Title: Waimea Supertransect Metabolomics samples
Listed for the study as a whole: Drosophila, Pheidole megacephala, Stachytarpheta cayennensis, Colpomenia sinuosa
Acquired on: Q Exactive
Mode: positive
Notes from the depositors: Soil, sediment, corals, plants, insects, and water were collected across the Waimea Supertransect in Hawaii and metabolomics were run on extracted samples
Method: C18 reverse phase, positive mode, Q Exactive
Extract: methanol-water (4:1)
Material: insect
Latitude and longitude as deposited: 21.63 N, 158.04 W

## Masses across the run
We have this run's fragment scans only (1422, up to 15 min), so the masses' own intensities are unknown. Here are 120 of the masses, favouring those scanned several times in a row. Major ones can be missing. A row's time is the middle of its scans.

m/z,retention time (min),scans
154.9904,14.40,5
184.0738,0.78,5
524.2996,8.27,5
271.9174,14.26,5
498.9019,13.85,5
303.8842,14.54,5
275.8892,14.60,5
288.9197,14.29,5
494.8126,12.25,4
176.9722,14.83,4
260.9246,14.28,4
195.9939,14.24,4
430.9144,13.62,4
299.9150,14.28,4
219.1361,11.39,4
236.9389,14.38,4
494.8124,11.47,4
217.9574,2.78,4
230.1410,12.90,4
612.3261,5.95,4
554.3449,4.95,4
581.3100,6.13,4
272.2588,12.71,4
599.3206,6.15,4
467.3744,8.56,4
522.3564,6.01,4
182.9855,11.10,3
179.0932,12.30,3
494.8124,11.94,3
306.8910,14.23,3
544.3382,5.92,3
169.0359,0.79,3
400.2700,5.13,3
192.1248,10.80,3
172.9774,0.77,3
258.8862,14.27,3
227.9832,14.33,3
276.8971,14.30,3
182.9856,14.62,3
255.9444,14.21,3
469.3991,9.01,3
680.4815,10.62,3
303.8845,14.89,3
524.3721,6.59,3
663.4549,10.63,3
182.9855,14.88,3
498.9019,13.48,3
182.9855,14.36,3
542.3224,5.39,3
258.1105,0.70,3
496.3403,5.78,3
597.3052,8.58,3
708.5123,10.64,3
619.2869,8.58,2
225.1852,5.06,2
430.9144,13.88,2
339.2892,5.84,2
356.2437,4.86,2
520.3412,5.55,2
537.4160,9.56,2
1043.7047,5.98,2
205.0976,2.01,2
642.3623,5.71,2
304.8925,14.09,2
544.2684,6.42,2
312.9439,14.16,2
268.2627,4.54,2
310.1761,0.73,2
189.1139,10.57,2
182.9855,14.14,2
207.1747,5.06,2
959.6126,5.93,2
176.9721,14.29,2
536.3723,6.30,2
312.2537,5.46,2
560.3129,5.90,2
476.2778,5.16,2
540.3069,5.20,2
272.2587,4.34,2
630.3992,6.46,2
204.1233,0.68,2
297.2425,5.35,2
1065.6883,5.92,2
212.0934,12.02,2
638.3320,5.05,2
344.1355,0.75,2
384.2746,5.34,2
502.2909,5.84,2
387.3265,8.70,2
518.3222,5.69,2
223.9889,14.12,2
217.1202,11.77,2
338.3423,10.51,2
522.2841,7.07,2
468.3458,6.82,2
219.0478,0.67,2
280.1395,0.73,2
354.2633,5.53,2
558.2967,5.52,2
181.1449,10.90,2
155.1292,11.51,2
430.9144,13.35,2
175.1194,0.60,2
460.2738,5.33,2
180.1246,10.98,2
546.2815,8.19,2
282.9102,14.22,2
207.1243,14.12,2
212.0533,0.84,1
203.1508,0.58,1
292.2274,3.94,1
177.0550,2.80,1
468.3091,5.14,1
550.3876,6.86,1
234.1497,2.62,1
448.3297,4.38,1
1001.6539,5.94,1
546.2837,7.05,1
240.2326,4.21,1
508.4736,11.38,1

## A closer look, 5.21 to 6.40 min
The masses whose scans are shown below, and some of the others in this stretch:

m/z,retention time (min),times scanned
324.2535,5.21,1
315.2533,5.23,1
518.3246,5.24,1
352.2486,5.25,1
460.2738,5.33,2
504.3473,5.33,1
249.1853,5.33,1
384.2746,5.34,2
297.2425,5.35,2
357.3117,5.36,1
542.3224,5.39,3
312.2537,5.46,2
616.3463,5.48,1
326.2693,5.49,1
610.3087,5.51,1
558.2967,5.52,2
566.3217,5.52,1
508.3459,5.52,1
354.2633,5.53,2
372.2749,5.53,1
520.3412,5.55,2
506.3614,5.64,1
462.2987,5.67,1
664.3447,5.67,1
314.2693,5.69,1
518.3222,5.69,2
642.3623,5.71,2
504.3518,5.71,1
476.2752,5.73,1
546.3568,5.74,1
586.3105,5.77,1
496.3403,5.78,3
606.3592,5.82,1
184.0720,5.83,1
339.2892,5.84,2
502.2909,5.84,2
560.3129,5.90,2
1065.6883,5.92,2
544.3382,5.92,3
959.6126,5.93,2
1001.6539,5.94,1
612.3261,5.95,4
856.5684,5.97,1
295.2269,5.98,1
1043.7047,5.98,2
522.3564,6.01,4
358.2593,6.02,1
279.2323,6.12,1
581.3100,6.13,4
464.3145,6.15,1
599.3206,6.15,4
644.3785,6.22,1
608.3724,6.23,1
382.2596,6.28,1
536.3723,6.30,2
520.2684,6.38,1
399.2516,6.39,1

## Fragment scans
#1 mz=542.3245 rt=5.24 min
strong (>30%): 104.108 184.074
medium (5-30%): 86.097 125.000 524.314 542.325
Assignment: [M+H]+ of LPC 20:5, C28H48NO7P (rule-based lipid annotation).
Peaks: m/z 542.325 precursor; m/z 524.314 C28H47NO6P+ (loss of H2O); m/z 184.074 C5H15NO4P+; m/z 125.000 C2H6O4P+; m/z 104.108 C5H14NO+; m/z 86.097 C5H12N+

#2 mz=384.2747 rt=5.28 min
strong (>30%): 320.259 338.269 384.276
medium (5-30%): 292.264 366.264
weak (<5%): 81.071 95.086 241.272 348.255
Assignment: Likely formula C21H37NO5 ([M+H]+, ion C21H38NO5+). Estimated probability 0.93. Likely class: Carboxylic acids and derivatives.
Peaks: m/z 384.276 precursor; m/z 320.259 C20H34NO2+ (loss of CH2O2 + H2O); m/z 292.264 C19H34NO+ (loss of C2H4O4)

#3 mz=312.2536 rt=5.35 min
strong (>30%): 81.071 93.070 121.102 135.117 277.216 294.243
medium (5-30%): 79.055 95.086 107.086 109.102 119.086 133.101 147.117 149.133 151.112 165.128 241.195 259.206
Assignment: The ion is C18H34NO3+. Estimated probability 1.00.
Peaks: m/z 165.128 C11H17O+ (loss of C7H17NO2); m/z 151.112 C10H15O+ (loss of C8H19NO2); m/z 149.133 C11H17+ (loss of C7H17NO3); m/z 147.117 C11H15+; m/z 135.117 C10H15+ (loss of C8H19NO3); m/z 133.101 C10H13+; m/z 121.102 C9H13+ (loss of C9H21NO3); m/z 119.086 C9H11+; m/z 109.102 C8H13+; m/z 107.086 C8H11+; m/z 95.086 C7H11+; m/z 93.070 C7H9+; m/z 81.071 C6H9+; m/z 79.055 C6H7+

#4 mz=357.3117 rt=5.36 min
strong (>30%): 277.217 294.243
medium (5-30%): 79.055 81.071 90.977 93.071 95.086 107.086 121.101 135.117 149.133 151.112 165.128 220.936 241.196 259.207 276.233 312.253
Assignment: Ion formula probably C20H41N2O3+. The call may need more than this one scan. Estimated probability 0.64.
Peaks: m/z 294.243 C18H32NO2+; m/z 276.233 C18H30NO+; m/z 165.128 C11H17O+; m/z 151.112 C10H15O+; m/z 149.133 C11H17+; m/z 135.117 C10H15+; m/z 121.101 C9H13+; m/z 107.086 C8H11+; m/z 95.086 C7H11+; m/z 93.071 C7H9+; m/z 81.071 C6H9+; m/z 79.055 C6H7+
Candidates for C20H40N2O3 [M+H]+, with the chance of each: carboxymethyl-dimethyl-[3-(tridecanoylamino)propyl]azanium, CCCCCCCCCCCCC(=O)NCCC[N+](C)(C)CC(=O)[O-] (18%); 2,5-diaminopentanoic acid pentadecanoic acid, CCCCCCCCCCCCCCC(=O)NC(CCCN)C(=O)O (12%); other (70%)

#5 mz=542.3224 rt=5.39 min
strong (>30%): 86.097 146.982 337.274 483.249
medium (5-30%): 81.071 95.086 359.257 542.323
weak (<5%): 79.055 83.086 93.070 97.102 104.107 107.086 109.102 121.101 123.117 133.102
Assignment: Likely formula C26H50NO7P ([M+Na]+, ion C26H50NNaO7P+). Estimated probability 0.98. Likely class: Glycerophospholipids.
Peaks: m/z 542.323 precursor; m/z 483.249 C23H41NaO7P+ (loss of C3H9N); m/z 359.257 C21H36NaO3+ (loss of C5H14NO4P); m/z 337.274 C19H38NaO3+; m/z 146.982 C2H5NaO4P+; m/z 109.102 C8H13+; m/z 95.086 C7H11+; m/z 86.097 C5H12N+; m/z 83.086 C6H11+; m/z 81.071 C6H9+

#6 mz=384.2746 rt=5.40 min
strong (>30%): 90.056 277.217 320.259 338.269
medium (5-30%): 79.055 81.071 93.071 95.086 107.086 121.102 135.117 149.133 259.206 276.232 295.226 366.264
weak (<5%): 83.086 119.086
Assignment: Likely formula C21H37NO5 ([M+H]+, ion C21H38NO5+). Estimated probability 0.81.
Peaks: m/z 338.269 C20H36NO3+ (loss of CH2O2); m/z 277.217 C18H29O2+ (loss of C3H9NO3); m/z 259.206 C18H27O+; m/z 149.133 C11H17+; m/z 135.117 C10H15+; m/z 121.102 C9H13+; m/z 119.086 C9H11+; m/z 107.086 C8H11+; m/z 95.086 C7H11+; m/z 93.071 C7H9+; m/z 90.056 C3H8NO2+; m/z 83.086 C6H11+; m/z 81.071 C6H9+; m/z 79.055 C6H7+

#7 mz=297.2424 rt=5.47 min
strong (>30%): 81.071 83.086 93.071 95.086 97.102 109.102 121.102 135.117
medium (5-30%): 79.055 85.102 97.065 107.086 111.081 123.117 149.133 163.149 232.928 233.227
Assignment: The ion is C18H33O3+. Estimated probability 0.99.
Peaks: m/z 163.149 C12H19+ (loss of C6H14O3); m/z 149.133 C11H17+ (loss of C7H16O3); m/z 135.117 C10H15+ (loss of C8H18O3); m/z 123.117 C9H15+ (loss of C9H18O3); m/z 121.102 C9H13+ (loss of C9H20O3); m/z 111.081 C7H11O+ (loss of C11H22O2); m/z 109.102 C8H13+ (loss of C10H20O3); m/z 107.086 C8H11+ (loss of C10H22O3); m/z 97.102 C7H13+; m/z 97.065 C6H9O+; m/z 95.086 C7H11+; m/z 93.071 C7H9+; m/z 85.102 C6H13+; m/z 83.086 C6H11+; m/z 81.071 C6H9+; m/z 79.055 C6H7+

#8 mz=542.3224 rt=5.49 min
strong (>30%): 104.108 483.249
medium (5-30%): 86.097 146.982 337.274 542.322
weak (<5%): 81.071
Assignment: The ion is C26H50NNaO7P+. Estimated probability 0.99. Likely class: Glycerophospholipids.
Peaks: m/z 542.322 precursor; m/z 483.249 C23H41NaO7P+ (loss of C3H9N); m/z 337.274 C19H38NaO3+; m/z 146.982 C2H5NaO4P+; m/z 104.108 C5H14NO+; m/z 86.097 C5H12N+

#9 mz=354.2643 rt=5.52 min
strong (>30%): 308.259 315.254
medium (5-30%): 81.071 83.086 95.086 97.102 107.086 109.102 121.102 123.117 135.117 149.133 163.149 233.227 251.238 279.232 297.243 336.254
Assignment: The ion is C20H36NO4+. Estimated probability 0.99.
Peaks: m/z 315.254 C18H35O4+ (loss of C2HN); m/z 297.243 C18H33O3+ (loss of C2H3NO); m/z 251.238 C17H31O+ (loss of C3H5NO3); m/z 233.227 C17H29+ (loss of C3H7NO4); m/z 163.149 C12H19+ (loss of C8H17NO4); m/z 149.133 C11H17+; m/z 135.117 C10H15+; m/z 123.117 C9H15+; m/z 121.102 C9H13+; m/z 109.102 C8H13+; m/z 107.086 C8H11+; m/z 97.102 C7H13+; m/z 95.086 C7H11+; m/z 83.086 C6H11+; m/z 81.071 C6H9+

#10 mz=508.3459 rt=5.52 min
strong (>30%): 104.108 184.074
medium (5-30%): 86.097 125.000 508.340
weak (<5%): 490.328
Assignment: Low-mass fragments fit 104.108 C5H14NO+, 86.097 C5H12N+. No formula scored well. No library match.

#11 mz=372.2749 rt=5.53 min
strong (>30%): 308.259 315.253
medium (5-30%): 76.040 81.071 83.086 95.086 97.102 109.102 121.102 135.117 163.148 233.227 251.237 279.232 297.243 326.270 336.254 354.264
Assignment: Likely formula C20H37NO5 ([M+H]+, ion C20H38NO5+). Estimated probability 0.99.
Peaks: m/z 336.254 C20H34NO3+ (loss of 2 H2O); m/z 326.270 C19H36NO3+ (loss of CH2O2); m/z 315.253 C18H35O4+ (loss of C2H3NO); m/z 308.259 C19H34NO2+ (loss of CH2O2 + H2O); m/z 297.243 C18H33O3+ (loss of C2H5NO2); m/z 251.237 C17H31O+ (loss of C3H7NO4); m/z 233.227 C17H29+ (loss of C3H9NO5); m/z 163.148 C12H19+; m/z 135.117 C10H15+; m/z 121.102 C9H13+; m/z 109.102 C8H13+; m/z 97.102 C7H13+; m/z 95.086 C7H11+; m/z 83.086 C6H11+; m/z 81.071 C6H9+; m/z 76.040 C2H6NO2+
Candidates for C20H37NO5 [M+H]+, with the chance of each: 18-(carboxymethylamino)-18-oxooctadecanoic acid, O=C(O)CCCCCCCCCCCCCCCCC(=O)NCC(=O)O (in silico) (23%); other (77%)

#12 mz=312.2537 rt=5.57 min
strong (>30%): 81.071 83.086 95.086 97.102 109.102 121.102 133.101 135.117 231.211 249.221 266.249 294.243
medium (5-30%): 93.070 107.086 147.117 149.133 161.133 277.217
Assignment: The ion is C18H34NO3+. Estimated probability 0.99.
Peaks: m/z 277.217 C18H29O2+ (loss of H2O + NH3); m/z 266.249 C17H32NO+ (loss of CH2O2); m/z 231.211 C17H27+; m/z 161.133 C12H17+; m/z 149.133 C11H17+ (loss of C7H17NO3); m/z 147.117 C11H15+; m/z 135.117 C10H15+ (loss of C8H19NO3); m/z 133.101 C10H13+; m/z 121.102 C9H13+ (loss of C9H21NO3); m/z 109.102 C8H13+; m/z 107.086 C8H11+; m/z 97.102 C7H13+; m/z 95.086 C7H11+; m/z 93.070 C7H9+; m/z 83.086 C6H11+; m/z 81.071 C6H9+

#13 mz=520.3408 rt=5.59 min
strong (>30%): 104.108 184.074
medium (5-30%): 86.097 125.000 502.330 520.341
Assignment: LPC 18:2, C26H50NO7P, [M+H]+; lysophosphatidylcholine by its class-specific fragments.
Peaks: m/z 520.341 precursor; m/z 502.330 C26H49NO6P+ (loss of H2O); m/z 184.074 C5H15NO4P+; m/z 125.000 C2H6O4P+; m/z 104.108 C5H14NO+; m/z 86.097 C5H12N+

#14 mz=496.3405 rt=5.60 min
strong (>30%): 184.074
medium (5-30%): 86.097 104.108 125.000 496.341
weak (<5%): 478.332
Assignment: lysophosphatidylcholine; LPC 16:0; C24H50NO7P; [M+H]+. The spectrum gives chain length, not branching or attachment site.
Peaks: m/z 496.341 precursor; m/z 184.074 C5H15NO4P+; m/z 125.000 C2H6O4P+; m/z 104.108 C5H14NO+; m/z 86.097 C5H12N+

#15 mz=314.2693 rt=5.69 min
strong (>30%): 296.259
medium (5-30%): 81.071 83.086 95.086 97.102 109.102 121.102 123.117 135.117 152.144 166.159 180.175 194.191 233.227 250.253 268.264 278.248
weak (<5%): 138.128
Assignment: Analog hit: FA 18:2;O | [M+H]+ | delta +17.0265 | +H3N. That gives C18H36NO3+. The formula is firmer than the structure.
Peaks: m/z 296.259 C18H34NO2+ (loss of H2O); m/z 268.264 C17H34NO+ (loss of CH2O2); m/z 250.253 C17H32N+ (loss of CH2O2 + H2O); m/z 233.227 C17H29+; m/z 194.191 C13H24N+ (loss of C5H12O3); m/z 180.175 C12H22N+ (loss of C6H14O3); m/z 166.159 C11H20N+ (loss of C7H16O3); m/z 152.144 C10H18N+ (loss of C8H18O3); m/z 138.128 C9H16N+ (loss of C9H20O3); m/z 135.117 C10H15+; m/z 123.117 C9H15+ (loss of C9H21NO3); m/z 121.102 C9H13+; m/z 109.102 C8H13+; m/z 97.102 C7H13+; m/z 95.086 C7H11+; m/z 83.086 C6H11+; m/z 81.071 C6H9+

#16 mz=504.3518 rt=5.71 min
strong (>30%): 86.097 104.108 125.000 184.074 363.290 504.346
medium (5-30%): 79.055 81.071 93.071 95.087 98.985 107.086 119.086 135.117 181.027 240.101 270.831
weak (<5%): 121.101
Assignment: Low-mass fragments fit 135.117 C10H15+, 119.086 C9H11+, 107.086 C8H11+, 104.108 C5H14NO+, 95.087 C7H11+, 93.071 C7H9+, 86.097 C5H12N+, 81.071 C6H9+, 79.055 C6H7+. No formula scored well. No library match.

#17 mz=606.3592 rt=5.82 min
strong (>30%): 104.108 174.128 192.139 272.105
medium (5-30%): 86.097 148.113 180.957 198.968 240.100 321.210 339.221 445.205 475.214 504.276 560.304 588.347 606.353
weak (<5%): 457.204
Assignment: Low-mass fragments fit 174.128 C12H16N+, 148.113 C10H14N+, 104.108 C5H14NO+, 86.097 C5H12N+. No formula scored well. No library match.

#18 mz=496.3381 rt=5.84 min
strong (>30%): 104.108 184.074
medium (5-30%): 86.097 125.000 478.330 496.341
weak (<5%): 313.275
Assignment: Level 3: LPC 16:0 | C24H50NO7P | [M+H]+. Branching and the place of the chain on the backbone are not determined.
Peaks: m/z 496.341 precursor; m/z 478.330 C24H49NO6P+ (loss of H2O); m/z 184.074 C5H15NO4P+; m/z 125.000 C2H6O4P+; m/z 104.108 C5H14NO+; m/z 86.097 C5H12N+

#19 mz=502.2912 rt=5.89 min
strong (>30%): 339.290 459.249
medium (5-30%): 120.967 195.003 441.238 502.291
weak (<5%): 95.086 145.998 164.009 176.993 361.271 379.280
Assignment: C23H46NO7P, seen as [M+Na]+: LPE 18:1. Compound class: lysophosphatidylethanolamine.
Peaks: m/z 502.291 precursor; m/z 459.249 C21H41NaO7P+ (loss of C2H5N); m/z 195.003 C3H9NaO6P+; m/z 176.993 C3H7NaO5P+; m/z 164.009 C2H8NNaO4P+; m/z 145.998 C2H6NNaO3P+

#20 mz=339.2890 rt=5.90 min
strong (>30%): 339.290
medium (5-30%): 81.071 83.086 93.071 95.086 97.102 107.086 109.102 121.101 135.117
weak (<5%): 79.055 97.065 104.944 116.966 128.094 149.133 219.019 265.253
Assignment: The ion is C21H39O3+. Estimated probability 1.00. Likely class: Glycerolipids.
Peaks: m/z 339.290 precursor; m/z 265.253 C18H33O+ (loss of C3H6O2); m/z 149.133 C11H17+ (loss of C10H22O3); m/z 135.117 C10H15+; m/z 121.101 C9H13+; m/z 109.102 C8H13+; m/z 107.086 C8H11+; m/z 97.102 C7H13+; m/z 97.065 C6H9O+; m/z 95.086 C7H11+; m/z 93.071 C7H9+; m/z 83.086 C6H11+; m/z 81.071 C6H9+; m/z 79.055 C6H7+

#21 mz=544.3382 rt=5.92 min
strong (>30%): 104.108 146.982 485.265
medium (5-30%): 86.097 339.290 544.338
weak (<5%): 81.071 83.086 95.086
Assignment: Lipid LPC 18:1 (C26H52NO7P, [M+Na]+), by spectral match. Class: lysophosphatidylcholine.
Peaks: m/z 544.338 precursor; m/z 485.265 C23H43NaO7P+ (loss of C3H9N); m/z 146.982 C2H5NaO4P+; m/z 104.108 C5H14NO+; m/z 95.086 C7H11+; m/z 86.097 C5H12N+; m/z 83.086 C6H11+; m/z 81.071 C6H9+

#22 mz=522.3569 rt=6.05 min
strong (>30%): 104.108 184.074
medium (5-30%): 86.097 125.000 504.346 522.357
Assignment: LPC 18:1, C26H52NO7P, [M+H]+; lysophosphatidylcholine by its class-specific fragments.
Peaks: m/z 522.357 precursor; m/z 504.346 C26H51NO6P+ (loss of H2O); m/z 184.074 C5H15NO4P+; m/z 125.000 C2H6O4P+; m/z 104.108 C5H14NO+; m/z 86.097 C5H12N+

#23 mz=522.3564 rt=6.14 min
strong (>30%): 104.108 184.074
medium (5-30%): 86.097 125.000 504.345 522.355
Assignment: Lipid: LPC 18:1 (C26H52NO7P, [M+H]+).
Peaks: m/z 522.355 precursor; m/z 184.074 C5H15NO4P+; m/z 125.000 C2H6O4P+; m/z 104.108 C5H14NO+; m/z 86.097 C5H12N+

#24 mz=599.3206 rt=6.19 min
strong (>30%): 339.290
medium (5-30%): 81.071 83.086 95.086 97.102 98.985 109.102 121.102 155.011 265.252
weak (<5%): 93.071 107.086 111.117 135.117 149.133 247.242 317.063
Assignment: Lipid LPI 18:1 (C27H51O12P, [M+H]+); chains and positions are not fixed. Estimated probability 0.94.
Peaks: m/z 339.290 C21H39O3+; m/z 155.011 C3H8O5P+; m/z 135.117 C10H15+; m/z 121.102 C9H13+; m/z 109.102 C8H13+; m/z 98.985 H4O4P+; m/z 97.102 C7H13+; m/z 95.086 C7H11+; m/z 83.086 C6H11+; m/z 81.071 C6H9+

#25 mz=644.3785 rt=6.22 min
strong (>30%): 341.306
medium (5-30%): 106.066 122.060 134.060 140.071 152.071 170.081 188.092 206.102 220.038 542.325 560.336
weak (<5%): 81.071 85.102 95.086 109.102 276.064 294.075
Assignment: Likely formula C29H58NO12P ([M+H]+, ion C29H59NO12P+). Estimated probability 0.91. Likely class: Glycerophospholipids.
Peaks: m/z 341.306 C21H41O3+; m/z 276.064 C10H15NO6P+; m/z 220.038 C7H11NO5P+; m/z 206.102 C8H16NO5+; m/z 188.092 C8H14NO4+; m/z 170.081 C8H12NO3+; m/z 152.071 C8H10NO2+; m/z 140.071 C7H10NO2+; m/z 134.060 C8H8NO+; m/z 122.060 C7H8NO+; m/z 106.066 C7H8N+
Candidates for C29H58NO12P [M+H]+, with the chance of each: CCCCCCCCCCCCCCCCCC(=O)OCC(O)COP(=O)(O)OCCNCC1(O)OCC(O)C(O)C1O (32%); CCCCCCCCCCCCCCCCCC(=O)OC(CO)COP(=O)(O)OCCNCC1(O)OCC(O)C(O)C1O (17%); other (51%)

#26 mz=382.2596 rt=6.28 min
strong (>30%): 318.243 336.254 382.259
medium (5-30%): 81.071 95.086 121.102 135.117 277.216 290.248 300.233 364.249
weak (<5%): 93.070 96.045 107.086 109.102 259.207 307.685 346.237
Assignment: Ion formula probably C21H36NO5+.

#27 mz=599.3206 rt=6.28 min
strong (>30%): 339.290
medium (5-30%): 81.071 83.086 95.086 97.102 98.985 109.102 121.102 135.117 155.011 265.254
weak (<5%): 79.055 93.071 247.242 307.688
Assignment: Lipid LPI 18:1 (C27H51O12P, [M+H]+); chains and positions are not fixed. Estimated probability 0.94.
Peaks: m/z 339.290 C21H39O3+; m/z 265.254 C18H33O+; m/z 155.011 C3H8O5P+; m/z 135.117 C10H15+; m/z 121.102 C9H13+; m/z 109.102 C8H13+; m/z 98.985 H4O4P+; m/z 97.102 C7H13+; m/z 95.086 C7H11+; m/z 83.086 C6H11+; m/z 81.071 C6H9+

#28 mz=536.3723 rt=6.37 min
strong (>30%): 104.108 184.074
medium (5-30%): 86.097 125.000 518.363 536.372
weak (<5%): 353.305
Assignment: Lipid: LPC 19:1 (C27H54NO7P, [M+H]+). The chain is known only by its carbons and double bonds.
Peaks: m/z 536.372 precursor; m/z 518.363 C27H53NO6P+ (loss of H2O); m/z 184.074 C5H15NO4P+; m/z 125.000 C2H6O4P+; m/z 104.108 C5H14NO+; m/z 86.097 C5H12N+

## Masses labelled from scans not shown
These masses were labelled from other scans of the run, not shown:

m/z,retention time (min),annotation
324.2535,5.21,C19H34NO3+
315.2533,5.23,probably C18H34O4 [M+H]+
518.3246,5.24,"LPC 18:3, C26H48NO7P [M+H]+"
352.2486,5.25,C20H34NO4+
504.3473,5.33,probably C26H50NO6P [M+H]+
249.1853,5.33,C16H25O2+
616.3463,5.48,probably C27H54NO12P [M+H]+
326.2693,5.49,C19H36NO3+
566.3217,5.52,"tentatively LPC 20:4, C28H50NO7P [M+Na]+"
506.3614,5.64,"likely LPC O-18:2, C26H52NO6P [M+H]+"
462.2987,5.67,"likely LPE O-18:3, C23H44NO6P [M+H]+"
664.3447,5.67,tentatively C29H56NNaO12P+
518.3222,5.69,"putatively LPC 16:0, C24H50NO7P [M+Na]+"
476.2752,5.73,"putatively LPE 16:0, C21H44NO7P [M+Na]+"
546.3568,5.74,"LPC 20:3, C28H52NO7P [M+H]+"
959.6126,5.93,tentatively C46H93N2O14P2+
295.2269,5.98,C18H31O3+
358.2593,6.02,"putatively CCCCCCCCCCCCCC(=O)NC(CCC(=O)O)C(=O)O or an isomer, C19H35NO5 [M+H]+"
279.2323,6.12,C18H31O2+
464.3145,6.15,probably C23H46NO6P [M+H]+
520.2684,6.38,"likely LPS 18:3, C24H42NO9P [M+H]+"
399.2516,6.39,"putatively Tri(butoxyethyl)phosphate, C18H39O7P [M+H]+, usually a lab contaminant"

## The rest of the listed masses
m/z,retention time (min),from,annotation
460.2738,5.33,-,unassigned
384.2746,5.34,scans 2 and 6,probably C21H37NO5 [M+H]+
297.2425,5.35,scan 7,C18H33O3+
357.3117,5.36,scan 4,tentatively C20H41N2O3+
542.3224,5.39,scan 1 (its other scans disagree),"LPC 20:5, C28H48NO7P [M+H]+"
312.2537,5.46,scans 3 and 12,C18H34NO3+
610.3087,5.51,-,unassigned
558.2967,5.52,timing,probably [M+K]+ of the molecule that gives 520.3412 (LPC 18:2)
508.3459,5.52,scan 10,unassigned
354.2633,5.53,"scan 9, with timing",probably [M+H-H2O]+ of the molecule that gives 372.2749 (C20H37NO5)
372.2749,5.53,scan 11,probably C20H37NO5 [M+H]+
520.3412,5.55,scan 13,"LPC 18:2, C26H50NO7P [M+H]+"
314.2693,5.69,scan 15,C18H36NO3+
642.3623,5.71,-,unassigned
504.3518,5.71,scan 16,unassigned
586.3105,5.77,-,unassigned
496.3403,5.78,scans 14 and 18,"LPC 16:0, C24H50NO7P [M+H]+"
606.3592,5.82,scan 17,unassigned
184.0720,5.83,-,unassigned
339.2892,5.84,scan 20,C21H39O3+
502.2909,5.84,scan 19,"putatively LPE 18:1, C23H46NO7P [M+Na]+"
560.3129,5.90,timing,probably [M+K]+ of the molecule that gives 544.3382 (putatively LPC 18:1)
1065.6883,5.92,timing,probably [2M+Na]+ of the molecule that gives 544.3382 (putatively LPC 18:1)
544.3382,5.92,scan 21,"putatively LPC 18:1, C26H52NO7P [M+Na]+"
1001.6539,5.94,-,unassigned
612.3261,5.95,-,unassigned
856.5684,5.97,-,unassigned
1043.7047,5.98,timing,probably [2M+H]+ of the molecule that gives 522.3564 (LPC 18:1)
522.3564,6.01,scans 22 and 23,"LPC 18:1, C26H52NO7P [M+H]+"
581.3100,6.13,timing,probably [M+H-H2O]+ of the molecule that gives 599.3206 (LPI 18:1)
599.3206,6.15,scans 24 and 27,"LPI 18:1, C27H51O12P [M+H]+"
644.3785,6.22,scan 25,probably C29H58NO12P [M+H]+
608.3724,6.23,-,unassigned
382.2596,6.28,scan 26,tentatively C21H36NO5+
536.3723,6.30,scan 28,"LPC 19:1, C27H54NO7P [M+H]+"

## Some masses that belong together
- At 5.53 min, 2 masses probably come from one molecule, C20H37NO5: 372.2749 [M+H]+ and 354.2633 [M+H-H2O]+.
- At 5.55 min, 2 masses probably come from one molecule, LPC 18:2 (C26H50NO7P): 520.3412 [M+H]+ and 558.2967 [M+K]+.
- At 5.92 min, 3 masses probably come from one molecule, putatively LPC 18:1 (C26H52NO7P): 544.3382 [M+Na]+, 560.3129 [M+K]+ and 1065.6883 [2M+Na]+.
- At 6.01 min, 2 masses probably come from one molecule, LPC 18:1 (C26H52NO7P): 522.3564 [M+H]+ and 1043.7047 [2M+H]+.
- At 6.15 min, 2 masses probably come from one molecule, LPI 18:1 (C27H51O12P): 599.3206 [M+H]+ and 581.3100 [M+H-H2O]+.